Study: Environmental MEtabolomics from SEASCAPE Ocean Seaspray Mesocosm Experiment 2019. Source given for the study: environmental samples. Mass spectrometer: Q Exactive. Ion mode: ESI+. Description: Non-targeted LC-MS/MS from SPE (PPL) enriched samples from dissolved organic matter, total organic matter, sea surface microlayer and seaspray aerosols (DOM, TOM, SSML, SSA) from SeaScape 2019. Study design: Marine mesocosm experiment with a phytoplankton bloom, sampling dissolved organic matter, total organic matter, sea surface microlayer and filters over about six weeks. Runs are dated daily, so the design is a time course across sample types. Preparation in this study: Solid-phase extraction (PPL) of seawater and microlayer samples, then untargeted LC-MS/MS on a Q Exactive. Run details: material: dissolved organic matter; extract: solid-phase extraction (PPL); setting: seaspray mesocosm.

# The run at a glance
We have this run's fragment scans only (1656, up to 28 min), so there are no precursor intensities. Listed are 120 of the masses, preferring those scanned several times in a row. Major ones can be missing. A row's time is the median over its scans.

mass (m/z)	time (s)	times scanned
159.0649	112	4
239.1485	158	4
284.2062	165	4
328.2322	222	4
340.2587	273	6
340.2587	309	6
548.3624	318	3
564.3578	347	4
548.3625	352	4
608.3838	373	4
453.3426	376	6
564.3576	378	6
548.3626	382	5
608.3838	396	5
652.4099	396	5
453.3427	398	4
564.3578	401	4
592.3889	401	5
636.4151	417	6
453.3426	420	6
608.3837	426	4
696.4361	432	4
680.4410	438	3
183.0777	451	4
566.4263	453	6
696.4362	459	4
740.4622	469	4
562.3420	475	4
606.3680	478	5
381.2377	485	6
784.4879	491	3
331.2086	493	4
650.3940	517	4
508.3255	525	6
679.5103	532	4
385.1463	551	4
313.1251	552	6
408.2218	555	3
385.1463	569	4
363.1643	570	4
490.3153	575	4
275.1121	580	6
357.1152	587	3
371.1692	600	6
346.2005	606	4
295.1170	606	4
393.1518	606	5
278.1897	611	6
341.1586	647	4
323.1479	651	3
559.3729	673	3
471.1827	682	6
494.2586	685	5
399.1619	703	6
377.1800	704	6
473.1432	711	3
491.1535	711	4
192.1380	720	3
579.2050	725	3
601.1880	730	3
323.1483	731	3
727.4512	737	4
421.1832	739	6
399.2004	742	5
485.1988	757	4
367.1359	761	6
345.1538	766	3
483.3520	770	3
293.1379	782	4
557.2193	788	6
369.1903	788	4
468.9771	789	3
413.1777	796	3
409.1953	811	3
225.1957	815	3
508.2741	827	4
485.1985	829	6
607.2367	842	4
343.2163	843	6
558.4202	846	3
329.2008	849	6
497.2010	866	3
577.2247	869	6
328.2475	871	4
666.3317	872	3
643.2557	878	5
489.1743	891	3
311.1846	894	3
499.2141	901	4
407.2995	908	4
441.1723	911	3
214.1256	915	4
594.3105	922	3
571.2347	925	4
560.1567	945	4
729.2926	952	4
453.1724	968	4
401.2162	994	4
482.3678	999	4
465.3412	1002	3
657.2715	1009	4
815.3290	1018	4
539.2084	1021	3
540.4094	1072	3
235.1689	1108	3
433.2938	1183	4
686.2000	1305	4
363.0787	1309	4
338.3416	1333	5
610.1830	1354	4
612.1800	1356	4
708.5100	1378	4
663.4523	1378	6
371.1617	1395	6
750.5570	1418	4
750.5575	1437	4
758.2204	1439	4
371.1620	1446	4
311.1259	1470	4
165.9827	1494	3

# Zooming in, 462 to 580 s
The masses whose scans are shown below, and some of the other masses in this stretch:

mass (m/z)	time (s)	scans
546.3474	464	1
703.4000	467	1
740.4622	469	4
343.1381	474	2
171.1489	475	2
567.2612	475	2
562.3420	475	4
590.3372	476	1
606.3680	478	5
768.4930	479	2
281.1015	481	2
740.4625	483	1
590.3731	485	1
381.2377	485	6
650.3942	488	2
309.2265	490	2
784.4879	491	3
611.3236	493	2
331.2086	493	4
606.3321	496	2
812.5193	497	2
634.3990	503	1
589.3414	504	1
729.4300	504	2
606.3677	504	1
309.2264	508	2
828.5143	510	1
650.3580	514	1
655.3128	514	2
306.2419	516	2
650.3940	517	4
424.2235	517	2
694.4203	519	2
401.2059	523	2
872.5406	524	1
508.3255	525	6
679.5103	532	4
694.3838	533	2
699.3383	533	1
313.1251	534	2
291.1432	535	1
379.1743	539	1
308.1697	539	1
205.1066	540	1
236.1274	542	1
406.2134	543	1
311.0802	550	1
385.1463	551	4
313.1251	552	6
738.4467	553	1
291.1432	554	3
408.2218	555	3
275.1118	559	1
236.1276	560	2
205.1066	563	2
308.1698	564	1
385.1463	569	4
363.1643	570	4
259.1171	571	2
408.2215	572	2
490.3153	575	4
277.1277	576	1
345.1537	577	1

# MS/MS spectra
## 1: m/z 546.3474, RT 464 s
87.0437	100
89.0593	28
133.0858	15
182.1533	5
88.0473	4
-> C24H52NO12+; most likely C24H48O12 as [M+NH4]+. No structure assigned. (p = 0.89).
Candidates, with the chance of each: C=COCCOCCOCCOCCOCCOCCOCCOCCOCCOCCOCCO as [M+NH4]+ (0.28); NCCOCCOCCOCCOCCOCCOCCOCCOCCOCCOCCOCCO as [M+H]+ (0.19); CCOCCOCCOCCOCCOCCOCCOCCOCCOCCOCCOC(C)=O as [M+NH4]+ (0.08); OCCOCCOCCOCCOCCOCCNCCOCCOCCOCCOCCOCCO as [M+H]+ (0.04); none of these (0.41)
Annotated peaks: 87.0437 C4H7O2+; 89.0593 C4H9O2+; 133.0858 C6H13O3+; 182.1533 C11H20NO+

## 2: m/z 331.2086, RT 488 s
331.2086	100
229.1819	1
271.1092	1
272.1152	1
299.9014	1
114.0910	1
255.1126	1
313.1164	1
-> The ion is C15H32NaO6+. This ion alone may not settle the call.

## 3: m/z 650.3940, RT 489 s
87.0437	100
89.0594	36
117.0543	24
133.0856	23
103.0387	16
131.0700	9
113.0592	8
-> [M+NH4]+ of C28H56O15, probably CC(=O)OCCOCCOCCOCCOCCOCCOCCOCCOCCOCCOCCOCCOCCO. (p = 0.73).
Candidates for C28H56O15 [M+NH4]+, with the chance of each: CC(=O)OCCOCCOCCOCCOCCOCCOCCOCCOCCOCCOCCOCCOCCO (0.73); none of these (0.27)
Annotated peaks: 87.0437 C4H7O2+; 89.0594 C4H9O2+; 103.0387 C4H7O3+; 113.0592 C6H9O2+; 117.0543 C5H9O3+; 131.0700 C6H11O3+; 133.0856 C6H13O3+

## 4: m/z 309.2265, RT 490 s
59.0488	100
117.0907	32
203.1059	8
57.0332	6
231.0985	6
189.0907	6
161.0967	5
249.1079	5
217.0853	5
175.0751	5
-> [M+H]+ of C15H32O6; best candidate, uncertain: PPG (5), CC(O)COC(C)COC(C)COC(C)COC(C)CO. A better scan would help confirm this. (p = 0.56).
Candidates for C15H32O6 [M+H]+, with the chance of each: PPG (5), CC(O)COC(C)COC(C)COC(C)COC(C)CO (0.56); CC(O)COC(C)COCC(C)OCC(C)OCC(C)O (0.05); none of these (0.39)
Annotated peaks: 57.0332 C3H5O+; 59.0488 C3H7O+; 117.0907 C6H13O2+ loss of C9H20O4; 161.0967 C11H13O+

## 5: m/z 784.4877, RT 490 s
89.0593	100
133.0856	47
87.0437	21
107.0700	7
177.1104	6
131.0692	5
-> [M+NH4]+ of C34H70O18, probably HO-PEG17-OH, OCCOCCOCCOCCOCCOCCOCCOCCOCCOCCOCCOCCOCCOCCOCCOCCOCCO. (p = 0.87).
Candidates for C34H70O18 [M+NH4]+, with the chance of each: HO-PEG17-OH, OCCOCCOCCOCCOCCOCCOCCOCCOCCOCCOCCOCCOCCOCCOCCOCCOCCO (0.87); none of these (0.13)
Annotated peaks: 87.0437 C4H7O2+; 89.0593 C4H9O2+; 107.0700 C4H11O3+; 131.0692 C6H11O3+; 133.0856 C6H13O3+

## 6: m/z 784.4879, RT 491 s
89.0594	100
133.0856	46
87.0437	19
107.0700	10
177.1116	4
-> [M+NH4]+ of C34H70O18, probably HO-PEG17-OH, OCCOCCOCCOCCOCCOCCOCCOCCOCCOCCOCCOCCOCCOCCOCCOCCOCCO. (p = 0.87). Class: Organooxygen compounds.
Candidates for C34H70O18 [M+NH4]+, with the chance of each: HO-PEG17-OH, OCCOCCOCCOCCOCCOCCOCCOCCOCCOCCOCCOCCOCCOCCOCCOCCOCCO (0.87); none of these (0.13)
Annotated peaks: 87.0437 C4H7O2+; 89.0594 C4H9O2+; 107.0700 C4H11O3+; 133.0856 C6H13O3+; 177.1116 C8H17O4+

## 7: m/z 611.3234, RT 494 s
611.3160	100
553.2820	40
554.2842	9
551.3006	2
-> Formula candidates: C32H51O9S+ 0.17. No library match.

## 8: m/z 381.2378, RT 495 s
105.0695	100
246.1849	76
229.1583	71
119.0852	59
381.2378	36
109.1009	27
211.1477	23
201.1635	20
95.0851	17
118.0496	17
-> Formula candidates: C20H33N2O5+ 0.52. If right, neutral C20H32N2O5, [M+H]+. If C20H33N2O5+: assigned ions: 246.1849 C16H24NO+, 229.1583 C16H21O+, 201.1635 C15H21+, 119.0852 C9H11+, 118.0496 C4H8NO3+, 109.1009 C8H13+, 105.0695 C8H9+, 95.0851 C7H11+. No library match.

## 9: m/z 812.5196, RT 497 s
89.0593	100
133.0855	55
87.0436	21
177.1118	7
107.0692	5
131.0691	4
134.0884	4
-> C36H78NO18+; most likely C36H74O18 as [M+NH4]+. No structure assigned. (p = 0.89). Class: Organooxygen compounds.
Annotated peaks: 87.0436 C4H7O2+; 89.0593 C4H9O2+; 107.0692 C4H11O3+; 131.0691 C6H11O3+; 133.0855 C6H13O3+; 177.1118 C8H17O4+

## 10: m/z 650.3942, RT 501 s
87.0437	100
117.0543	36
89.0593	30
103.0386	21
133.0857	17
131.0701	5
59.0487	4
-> [M+NH4]+ of C28H56O15, probably CC(=O)OCCOCCOCCOCCOCCOCCOCCOCCOCCOCCOCCOCCOCCO. (p = 0.72).
Candidates for C28H56O15 [M+NH4]+, with the chance of each: CC(=O)OCCOCCOCCOCCOCCOCCOCCOCCOCCOCCOCCOCCOCCO (0.72); none of these (0.28)
Annotated peaks: 59.0487 C3H7O+; 87.0437 C4H7O2+; 89.0593 C4H9O2+; 103.0386 C4H7O3+; 117.0543 C5H9O3+; 131.0701 C6H11O3+; 133.0857 C6H13O3+

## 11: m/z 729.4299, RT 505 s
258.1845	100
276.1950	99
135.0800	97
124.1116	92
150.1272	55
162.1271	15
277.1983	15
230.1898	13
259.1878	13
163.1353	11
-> Ion formula probably C40H61N2O10+. (p = 0.56).
Annotated peaks: 124.1116 C8H14N+; 135.0800 C9H11O+; 150.1272 C10H16N+; 162.1271 C11H16N+; 163.1353 C11H17N+•; 230.1898 C16H24N+; 258.1845 C17H24NO+; 276.1950 C17H26NO2+

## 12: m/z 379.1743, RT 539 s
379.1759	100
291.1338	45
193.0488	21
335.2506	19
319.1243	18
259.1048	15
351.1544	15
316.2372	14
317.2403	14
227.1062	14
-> Ion formula probably C20H27O7+.

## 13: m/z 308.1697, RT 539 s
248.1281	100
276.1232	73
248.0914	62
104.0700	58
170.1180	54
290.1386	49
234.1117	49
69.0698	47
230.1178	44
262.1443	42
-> The ion is C13H26NO7+. This ion alone may not settle the call.

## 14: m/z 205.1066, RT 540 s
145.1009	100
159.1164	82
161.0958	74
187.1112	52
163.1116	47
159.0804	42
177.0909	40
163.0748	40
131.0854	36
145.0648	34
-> Formula: undetermined. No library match.

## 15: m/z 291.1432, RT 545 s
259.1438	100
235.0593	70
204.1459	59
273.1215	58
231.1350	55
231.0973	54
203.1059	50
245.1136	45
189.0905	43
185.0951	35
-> Formula: undetermined. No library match.

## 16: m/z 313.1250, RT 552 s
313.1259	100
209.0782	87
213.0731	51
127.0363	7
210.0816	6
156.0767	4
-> [M+Na]+ of C13H22O7; best candidate, uncertain: COC(=O)CC(C)OC(=O)CC(C)OC(=O)CC(C)O. (p = 0.60).
Candidates for C13H22O7 [M+Na]+, with the chance of each: COC(=O)CC(C)OC(=O)CC(C)OC(=O)CC(C)O (0.60); none of these (0.40)
Annotated peaks: 127.0363 C4H8NaO3+ loss of C9H14O4; 209.0782 C9H14NaO4+ loss of C4H8O3; 213.0731 C8H14NaO5+ loss of C5H8O2; 313.1259 C13H22NaO7+ precursor

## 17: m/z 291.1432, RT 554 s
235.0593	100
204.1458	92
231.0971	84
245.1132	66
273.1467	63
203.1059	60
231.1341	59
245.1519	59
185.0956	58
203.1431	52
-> Appears at about the same time as scan 16, and the two masses fit one molecule, C13H22O7, as [M+Na]+ there and [M+H]+ here. So this ion is probably C13H23O7+.

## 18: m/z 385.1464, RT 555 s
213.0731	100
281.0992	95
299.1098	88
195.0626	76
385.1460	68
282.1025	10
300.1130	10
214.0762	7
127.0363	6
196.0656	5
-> [M+Na]+ of C16H26O9, probably CC(O)CC(=O)OC(C)CC(=O)OC(C)CC(=O)OC(C)CC(=O)O. (p = 0.78).
Candidates for C16H26O9 [M+Na]+, with the chance of each: CC(O)CC(=O)OC(C)CC(=O)OC(C)CC(=O)OC(C)CC(=O)O (0.78); none of these (0.22)
Annotated peaks: 127.0363 C4H8NaO3+; 195.0626 C8H12NaO4+ loss of C8H14O5; 213.0731 C8H14NaO5+ loss of C8H12O4; 281.0992 C12H18NaO6+ loss of C4H8O3; 299.1098 C12H20NaO7+ loss of C4H6O2; 385.1460 C16H26NaO9+ precursor

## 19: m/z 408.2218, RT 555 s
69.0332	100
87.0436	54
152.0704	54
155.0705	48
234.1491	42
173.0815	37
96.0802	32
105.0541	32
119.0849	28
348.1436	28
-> Low-mass fragments fit 173.0815 C9H9N4+, 152.0704 C8H10NO2+, 119.0849 C9H11+, 105.0541 C4H9O3+, 96.0802 C6H10N+, 87.0436 C4H7O2+, 69.0332 C4H5O+. Formula: undetermined. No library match.

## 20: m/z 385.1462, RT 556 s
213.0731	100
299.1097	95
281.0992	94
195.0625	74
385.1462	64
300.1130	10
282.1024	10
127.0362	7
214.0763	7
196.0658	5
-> [M+Na]+ of C16H26O9, probably CC(O)CC(=O)OC(C)CC(=O)OC(C)CC(=O)OC(C)CC(=O)O. (p = 0.78). Class: Carboxylic acids and derivatives.
Candidates for C16H26O9 [M+Na]+, with the chance of each: CC(O)CC(=O)OC(C)CC(=O)OC(C)CC(=O)OC(C)CC(=O)O (0.78); none of these (0.22)
Annotated peaks: 127.0362 C4H8NaO3+; 195.0625 C8H12NaO4+ loss of C8H14O5; 213.0731 C8H14NaO5+ loss of C8H12O4; 281.0992 C12H18NaO6+ loss of C4H8O3; 299.1097 C12H20NaO7+ loss of C4H6O2; 385.1462 C16H26NaO9+ precursor

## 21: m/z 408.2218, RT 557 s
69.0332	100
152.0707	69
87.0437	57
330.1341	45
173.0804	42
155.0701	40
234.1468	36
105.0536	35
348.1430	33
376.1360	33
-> Low-mass fragments fit 173.0804 C8H13O4+, 155.0701 C8H11O3+, 152.0707 C8H10NO2+, 87.0437 C4H7O2+, 69.0332 C4H5O+. Formula candidates: C18H34NO9+ 0.17. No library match.

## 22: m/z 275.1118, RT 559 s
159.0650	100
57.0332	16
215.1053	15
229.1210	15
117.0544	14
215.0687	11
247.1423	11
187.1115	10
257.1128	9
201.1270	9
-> Ion formula probably C12H19O7+. (p = 0.57).
Candidates for C12H18O7 [M+H]+, with the chance of each: 2,3-diacetyloxypropyl 4-oxopentanoate, CC(=O)CCC(=O)OCC(COC(C)=O)OC(C)=O (0.09); CC(=O)CCC(=O)OC(COC(C)=O)COC(C)=O (in silico) (0.08); none of these (0.83)
Annotated peaks: 57.0332 C3H5O+; 117.0544 C5H9O3+ loss of C7H10O4; 159.0650 C7H11O4+ loss of C5H8O3

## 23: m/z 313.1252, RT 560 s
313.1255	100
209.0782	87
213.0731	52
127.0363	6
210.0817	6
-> [M+Na]+ of C13H22O7; best candidate, uncertain: COC(=O)CC(C)OC(=O)CC(C)OC(=O)CC(C)O. (p = 0.61).
Candidates for C13H22O7 [M+Na]+, with the chance of each: COC(=O)CC(C)OC(=O)CC(C)OC(=O)CC(C)O (0.61); none of these (0.39)
Annotated peaks: 127.0363 C4H8NaO3+ loss of C9H14O4; 209.0782 C9H14NaO4+ loss of C4H8O3; 213.0731 C8H14NaO5+ loss of C5H8O2; 313.1255 C13H22NaO7+ precursor

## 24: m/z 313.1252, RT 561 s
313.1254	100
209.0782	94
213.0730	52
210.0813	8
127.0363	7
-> [M+Na]+ of C13H22O7; best candidate, uncertain: COC(=O)CC(C)OC(=O)CC(C)OC(=O)CC(C)O. (p = 0.61).
Candidates for C13H22O7 [M+Na]+, with the chance of each: COC(=O)CC(C)OC(=O)CC(C)OC(=O)CC(C)O (0.61); none of these (0.39)
Annotated peaks: 127.0363 C4H8NaO3+ loss of C9H14O4; 209.0782 C9H14NaO4+ loss of C4H8O3; 213.0730 C8H14NaO5+ loss of C5H8O2; 313.1254 C13H22NaO7+ precursor

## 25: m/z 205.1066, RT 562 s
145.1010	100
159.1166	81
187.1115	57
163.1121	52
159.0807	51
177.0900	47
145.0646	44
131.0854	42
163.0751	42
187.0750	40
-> Formula: undetermined. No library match.

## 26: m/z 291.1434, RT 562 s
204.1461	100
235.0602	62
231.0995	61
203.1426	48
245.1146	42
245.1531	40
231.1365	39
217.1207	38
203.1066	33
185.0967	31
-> Elutes with scan 16, and together they fit one molecule, C13H22O7, as [M+Na]+ there and [M+H]+ here. So this ion is probably C13H23O7+.

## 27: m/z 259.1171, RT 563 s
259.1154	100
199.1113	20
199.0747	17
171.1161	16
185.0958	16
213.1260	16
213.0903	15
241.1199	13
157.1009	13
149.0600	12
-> Formula: undetermined. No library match.

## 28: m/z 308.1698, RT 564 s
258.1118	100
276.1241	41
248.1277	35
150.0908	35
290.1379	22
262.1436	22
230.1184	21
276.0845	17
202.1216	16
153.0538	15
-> The ion is C13H26NO7+. This ion alone may not settle the call.

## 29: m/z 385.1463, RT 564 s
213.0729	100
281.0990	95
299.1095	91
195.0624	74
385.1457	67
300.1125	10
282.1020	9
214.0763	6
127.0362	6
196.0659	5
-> [M+Na]+ of C16H26O9, probably CC(O)CC(=O)OC(C)CC(=O)OC(C)CC(=O)OC(C)CC(=O)O. (p = 0.78).
Candidates for C16H26O9 [M+Na]+, with the chance of each: CC(O)CC(=O)OC(C)CC(=O)OC(C)CC(=O)OC(C)CC(=O)O (0.78); none of these (0.22)
Annotated peaks: 127.0362 C4H8NaO3+; 195.0624 C8H12NaO4+ loss of C8H14O5; 213.0729 C8H14NaO5+ loss of C8H12O4; 281.0990 C12H18NaO6+ loss of C4H8O3; 299.1095 C12H20NaO7+ loss of C4H6O2; 385.1457 C16H26NaO9+ precursor

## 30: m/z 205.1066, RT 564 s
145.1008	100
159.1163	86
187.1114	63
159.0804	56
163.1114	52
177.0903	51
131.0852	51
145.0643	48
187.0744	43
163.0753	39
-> Formula: undetermined. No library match.

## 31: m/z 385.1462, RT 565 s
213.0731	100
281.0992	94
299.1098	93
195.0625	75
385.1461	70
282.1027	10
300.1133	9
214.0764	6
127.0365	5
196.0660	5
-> [M+Na]+ of C16H26O9, probably CC(O)CC(=O)OC(C)CC(=O)OC(C)CC(=O)OC(C)CC(=O)O. (p = 0.78).
Candidates for C16H26O9 [M+Na]+, with the chance of each: CC(O)CC(=O)OC(C)CC(=O)OC(C)CC(=O)OC(C)CC(=O)O (0.78); none of these (0.22)
Annotated peaks: 127.0365 C4H8NaO3+; 195.0625 C8H12NaO4+ loss of C8H14O5; 213.0731 C8H14NaO5+ loss of C8H12O4; 281.0992 C12H18NaO6+ loss of C4H8O3; 299.1098 C12H20NaO7+ loss of C4H6O2; 385.1461 C16H26NaO9+ precursor

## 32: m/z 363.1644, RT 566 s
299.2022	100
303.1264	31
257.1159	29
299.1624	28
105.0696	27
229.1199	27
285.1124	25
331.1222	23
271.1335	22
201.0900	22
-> Comes out with scan 29, and together they fit one molecule, C16H26O9, as [M+Na]+ there and [M+H]+ here. So this ion is probably C16H27O9+.

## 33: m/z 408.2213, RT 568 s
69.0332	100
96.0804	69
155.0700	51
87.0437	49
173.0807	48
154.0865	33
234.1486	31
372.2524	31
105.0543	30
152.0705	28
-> Low-mass fragments fit 173.0807 C8H13O4+, 155.0700 C8H11O3+, 152.0705 C8H10NO2+, 105.0543 C4H9O3+, 96.0804 C6H10N+, 87.0437 C4H7O2+, 69.0332 C4H5O+. Formula candidates: C18H34NO9+ 0.42. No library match.

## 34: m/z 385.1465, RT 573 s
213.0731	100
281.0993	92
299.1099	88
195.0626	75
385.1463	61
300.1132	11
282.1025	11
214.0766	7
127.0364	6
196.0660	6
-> [M+Na]+ of C16H26O9, probably CC(O)CC(=O)OC(C)CC(=O)OC(C)CC(=O)OC(C)CC(=O)O. (p = 0.78).
Candidates for C16H26O9 [M+Na]+, with the chance of each: CC(O)CC(=O)OC(C)CC(=O)OC(C)CC(=O)OC(C)CC(=O)O (0.78); none of these (0.22)
Annotated peaks: 127.0364 C4H8NaO3+; 195.0626 C8H12NaO4+ loss of C8H14O5; 213.0731 C8H14NaO5+ loss of C8H12O4; 281.0993 C12H18NaO6+ loss of C4H8O3; 299.1099 C12H20NaO7+ loss of C4H6O2; 385.1463 C16H26NaO9+ precursor

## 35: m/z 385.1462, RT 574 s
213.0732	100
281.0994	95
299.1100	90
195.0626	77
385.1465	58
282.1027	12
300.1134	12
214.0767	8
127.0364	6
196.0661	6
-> [M+Na]+ of C16H26O9, probably CC(O)CC(=O)OC(C)CC(=O)OC(C)CC(=O)OC(C)CC(=O)O. (p = 0.78). Class: Carboxylic acids and derivatives.
Candidates for C16H26O9 [M+Na]+, with the chance of each: CC(O)CC(=O)OC(C)CC(=O)OC(C)CC(=O)OC(C)CC(=O)O (0.78); none of these (0.22)
Annotated peaks: 127.0364 C4H8NaO3+; 195.0626 C8H12NaO4+ loss of C8H14O5; 213.0732 C8H14NaO5+ loss of C8H12O4; 281.0994 C12H18NaO6+ loss of C4H8O3; 299.1100 C12H20NaO7+ loss of C4H6O2; 385.1465 C16H26NaO9+ precursor

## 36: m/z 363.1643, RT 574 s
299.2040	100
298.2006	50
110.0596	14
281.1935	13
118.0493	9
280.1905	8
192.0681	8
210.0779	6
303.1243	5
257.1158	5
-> Comes out with scan 29, and the two masses fit one molecule, C16H26O9, as [M+Na]+ there and [M+H]+ here. So this ion is probably C16H27O9+.

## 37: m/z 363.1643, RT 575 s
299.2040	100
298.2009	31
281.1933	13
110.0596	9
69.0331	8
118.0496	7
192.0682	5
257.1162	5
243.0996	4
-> Appears at about the same time as scan 29, and together they fit one molecule, C16H26O9, as [M+Na]+ there and [M+H]+ here. The ion is then C16H27O9+.

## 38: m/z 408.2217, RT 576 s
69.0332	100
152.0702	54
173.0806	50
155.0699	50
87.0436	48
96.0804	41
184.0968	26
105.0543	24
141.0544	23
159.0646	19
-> Formula candidates: C18H34NO9+ 0.73. If C18H34NO9+: fragments: 184.0968 C9H14NO3+, 173.0806 C8H13O4+, 159.0646 C7H11O4+, 155.0699 C8H11O3+, 152.0702 C8H10NO2+, 141.0544 C7H9O3+, 105.0543 C4H9O3+, 87.0436 C4H7O2+, 69.0332 C4H5O+. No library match.

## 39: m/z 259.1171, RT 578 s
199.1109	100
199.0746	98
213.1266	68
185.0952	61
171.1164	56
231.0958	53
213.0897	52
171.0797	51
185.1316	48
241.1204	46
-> Formula: undetermined. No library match.

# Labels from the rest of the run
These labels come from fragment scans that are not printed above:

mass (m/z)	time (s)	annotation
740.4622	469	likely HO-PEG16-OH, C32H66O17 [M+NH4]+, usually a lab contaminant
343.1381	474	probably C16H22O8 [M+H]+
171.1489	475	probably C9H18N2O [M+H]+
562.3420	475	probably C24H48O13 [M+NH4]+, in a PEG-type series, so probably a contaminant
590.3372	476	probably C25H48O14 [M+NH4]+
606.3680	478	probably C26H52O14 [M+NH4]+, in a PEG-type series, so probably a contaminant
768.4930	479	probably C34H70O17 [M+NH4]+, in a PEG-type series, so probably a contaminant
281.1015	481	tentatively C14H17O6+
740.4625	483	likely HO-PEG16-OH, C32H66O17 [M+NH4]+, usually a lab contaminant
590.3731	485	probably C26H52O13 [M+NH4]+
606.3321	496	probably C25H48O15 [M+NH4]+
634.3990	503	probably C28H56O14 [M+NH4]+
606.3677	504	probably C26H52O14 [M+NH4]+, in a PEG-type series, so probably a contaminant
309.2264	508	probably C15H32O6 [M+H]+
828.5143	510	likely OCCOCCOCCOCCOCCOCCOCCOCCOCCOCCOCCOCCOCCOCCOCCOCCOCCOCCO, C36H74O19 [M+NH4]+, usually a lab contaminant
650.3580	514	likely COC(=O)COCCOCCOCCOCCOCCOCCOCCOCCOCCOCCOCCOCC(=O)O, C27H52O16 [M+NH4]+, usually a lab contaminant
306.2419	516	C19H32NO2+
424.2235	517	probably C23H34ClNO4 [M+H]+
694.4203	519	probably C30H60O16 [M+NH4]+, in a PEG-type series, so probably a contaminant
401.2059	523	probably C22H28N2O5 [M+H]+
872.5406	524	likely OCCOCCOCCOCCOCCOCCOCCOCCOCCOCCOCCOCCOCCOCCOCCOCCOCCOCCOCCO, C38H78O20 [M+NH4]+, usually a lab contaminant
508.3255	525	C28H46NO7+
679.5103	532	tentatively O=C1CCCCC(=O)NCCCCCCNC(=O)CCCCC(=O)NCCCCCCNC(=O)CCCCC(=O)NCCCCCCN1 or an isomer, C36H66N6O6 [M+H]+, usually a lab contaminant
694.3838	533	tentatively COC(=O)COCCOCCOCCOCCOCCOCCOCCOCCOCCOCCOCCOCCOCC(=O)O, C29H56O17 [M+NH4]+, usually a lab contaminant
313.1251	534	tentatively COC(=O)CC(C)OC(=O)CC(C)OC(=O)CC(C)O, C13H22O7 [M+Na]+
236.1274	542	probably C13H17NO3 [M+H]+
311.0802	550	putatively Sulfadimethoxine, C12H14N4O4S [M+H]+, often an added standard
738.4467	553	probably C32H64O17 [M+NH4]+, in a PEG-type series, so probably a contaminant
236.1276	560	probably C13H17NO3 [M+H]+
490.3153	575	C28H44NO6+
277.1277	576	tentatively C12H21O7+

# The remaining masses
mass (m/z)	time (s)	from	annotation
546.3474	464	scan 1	probably C24H48O12 [M+NH4]+
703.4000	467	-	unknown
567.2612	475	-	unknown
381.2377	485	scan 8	unknown
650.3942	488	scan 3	likely CC(=O)OCCOCCOCCOCCOCCOCCOCCOCCOCCOCCOCCOCCOCCO, C28H56O15 [M+NH4]+, usually a lab contaminant
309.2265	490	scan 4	tentatively PPG (5), C15H32O6 [M+H]+, usually a lab contaminant
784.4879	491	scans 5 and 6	likely HO-PEG17-OH, C34H70O18 [M+NH4]+, usually a lab contaminant
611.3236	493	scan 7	unknown
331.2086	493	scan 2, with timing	probably [M+Na]+ of the molecule that gives 309.2265 (tentatively PPG (5)), usually a lab contaminant
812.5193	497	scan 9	probably C36H74O18 [M+NH4]+, in a PEG-type series, so probably a contaminant
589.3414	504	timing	probably [M+H]+ of the molecule that gives 606.3677 (C26H52O14), in a PEG-type series, so probably a contaminant
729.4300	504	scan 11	tentatively C40H61N2O10+
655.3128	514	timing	probably [M+Na]+ of the molecule that gives 650.3580 (C27H52O16), usually a lab contaminant
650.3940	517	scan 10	likely CC(=O)OCCOCCOCCOCCOCCOCCOCCOCCOCCOCCOCCOCCOCCO, C28H56O15 [M+NH4]+, usually a lab contaminant
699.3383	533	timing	probably [M+Na]+ of the molecule that gives 694.3838 (C29H56O17), usually a lab contaminant
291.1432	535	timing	probably [M+H]+ of the molecule that gives 313.1251 (tentatively COC(=O)CC(C)OC(=O)CC(C)OC(=O)CC(C)O)
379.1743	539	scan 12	tentatively C20H27O7+
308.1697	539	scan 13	probably C13H26NO7+
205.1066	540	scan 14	unknown
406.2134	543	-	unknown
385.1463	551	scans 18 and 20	likely CC(O)CC(=O)OC(C)CC(=O)OC(C)CC(=O)OC(C)CC(=O)O, C16H26O9 [M+Na]+
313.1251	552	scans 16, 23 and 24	tentatively COC(=O)CC(C)OC(=O)CC(C)OC(=O)CC(C)O, C13H22O7 [M+Na]+
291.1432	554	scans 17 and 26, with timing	probably [M+H]+ of the molecule that gives 313.1251 (tentatively COC(=O)CC(C)OC(=O)CC(C)OC(=O)CC(C)O)
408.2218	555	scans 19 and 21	unknown
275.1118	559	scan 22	tentatively C12H19O7+
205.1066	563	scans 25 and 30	unknown
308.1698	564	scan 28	probably C13H26NO7+
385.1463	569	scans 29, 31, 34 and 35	likely CC(O)CC(=O)OC(C)CC(=O)OC(C)CC(=O)OC(C)CC(=O)O, C16H26O9 [M+Na]+
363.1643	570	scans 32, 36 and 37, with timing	probably [M+H]+ of the molecule that gives 385.1463 (C16H26O9)
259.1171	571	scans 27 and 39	unknown
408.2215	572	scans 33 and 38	unknown
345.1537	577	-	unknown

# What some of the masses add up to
- At 490 s, 2 masses probably come from one molecule, tentatively PPG (5) (C15H32O6), usually a lab contaminant: 309.2265 [M+H]+ and 331.2086 [M+Na]+.
- At 504 s, 2 masses probably come from one molecule, C26H52O14, in a PEG-type series, so probably a contaminant: 606.3677 [M+NH4]+ and 589.3414 [M+H]+.
- At 514 s, 2 masses probably come from one molecule, likely COC(=O)COCCOCCOCCOCCOCCOCCOCCOCCOCCOCCOCCOCC(=O)O (C27H52O16), usually a lab contaminant: 650.3580 [M+NH4]+ and 655.3128 [M+Na]+.
- At 533 s, 2 masses probably come from one molecule, tentatively COC(=O)COCCOCCOCCOCCOCCOCCOCCOCCOCCOCCOCCOCCOCC(=O)O (C29H56O17), usually a lab contaminant: 694.3838 [M+NH4]+ and 699.3383 [M+Na]+.
- At 534 s, 2 masses probably come from one molecule, tentatively COC(=O)CC(C)OC(=O)CC(C)OC(=O)CC(C)O (C13H22O7): 313.1251 [M+Na]+ and 291.1432 [M+H]+.
- At 552 s, 2 masses probably come from one molecule, tentatively COC(=O)CC(C)OC(=O)CC(C)OC(=O)CC(C)O (C13H22O7): 313.1251 [M+Na]+ and 291.1432 [M+H]+.
- At 569 s, 2 masses probably come from one molecule, likely CC(O)CC(=O)OC(C)CC(=O)OC(C)CC(=O)OC(C)CC(=O)O (C16H26O9): 385.1463 [M+Na]+ and 363.1643 [M+H]+.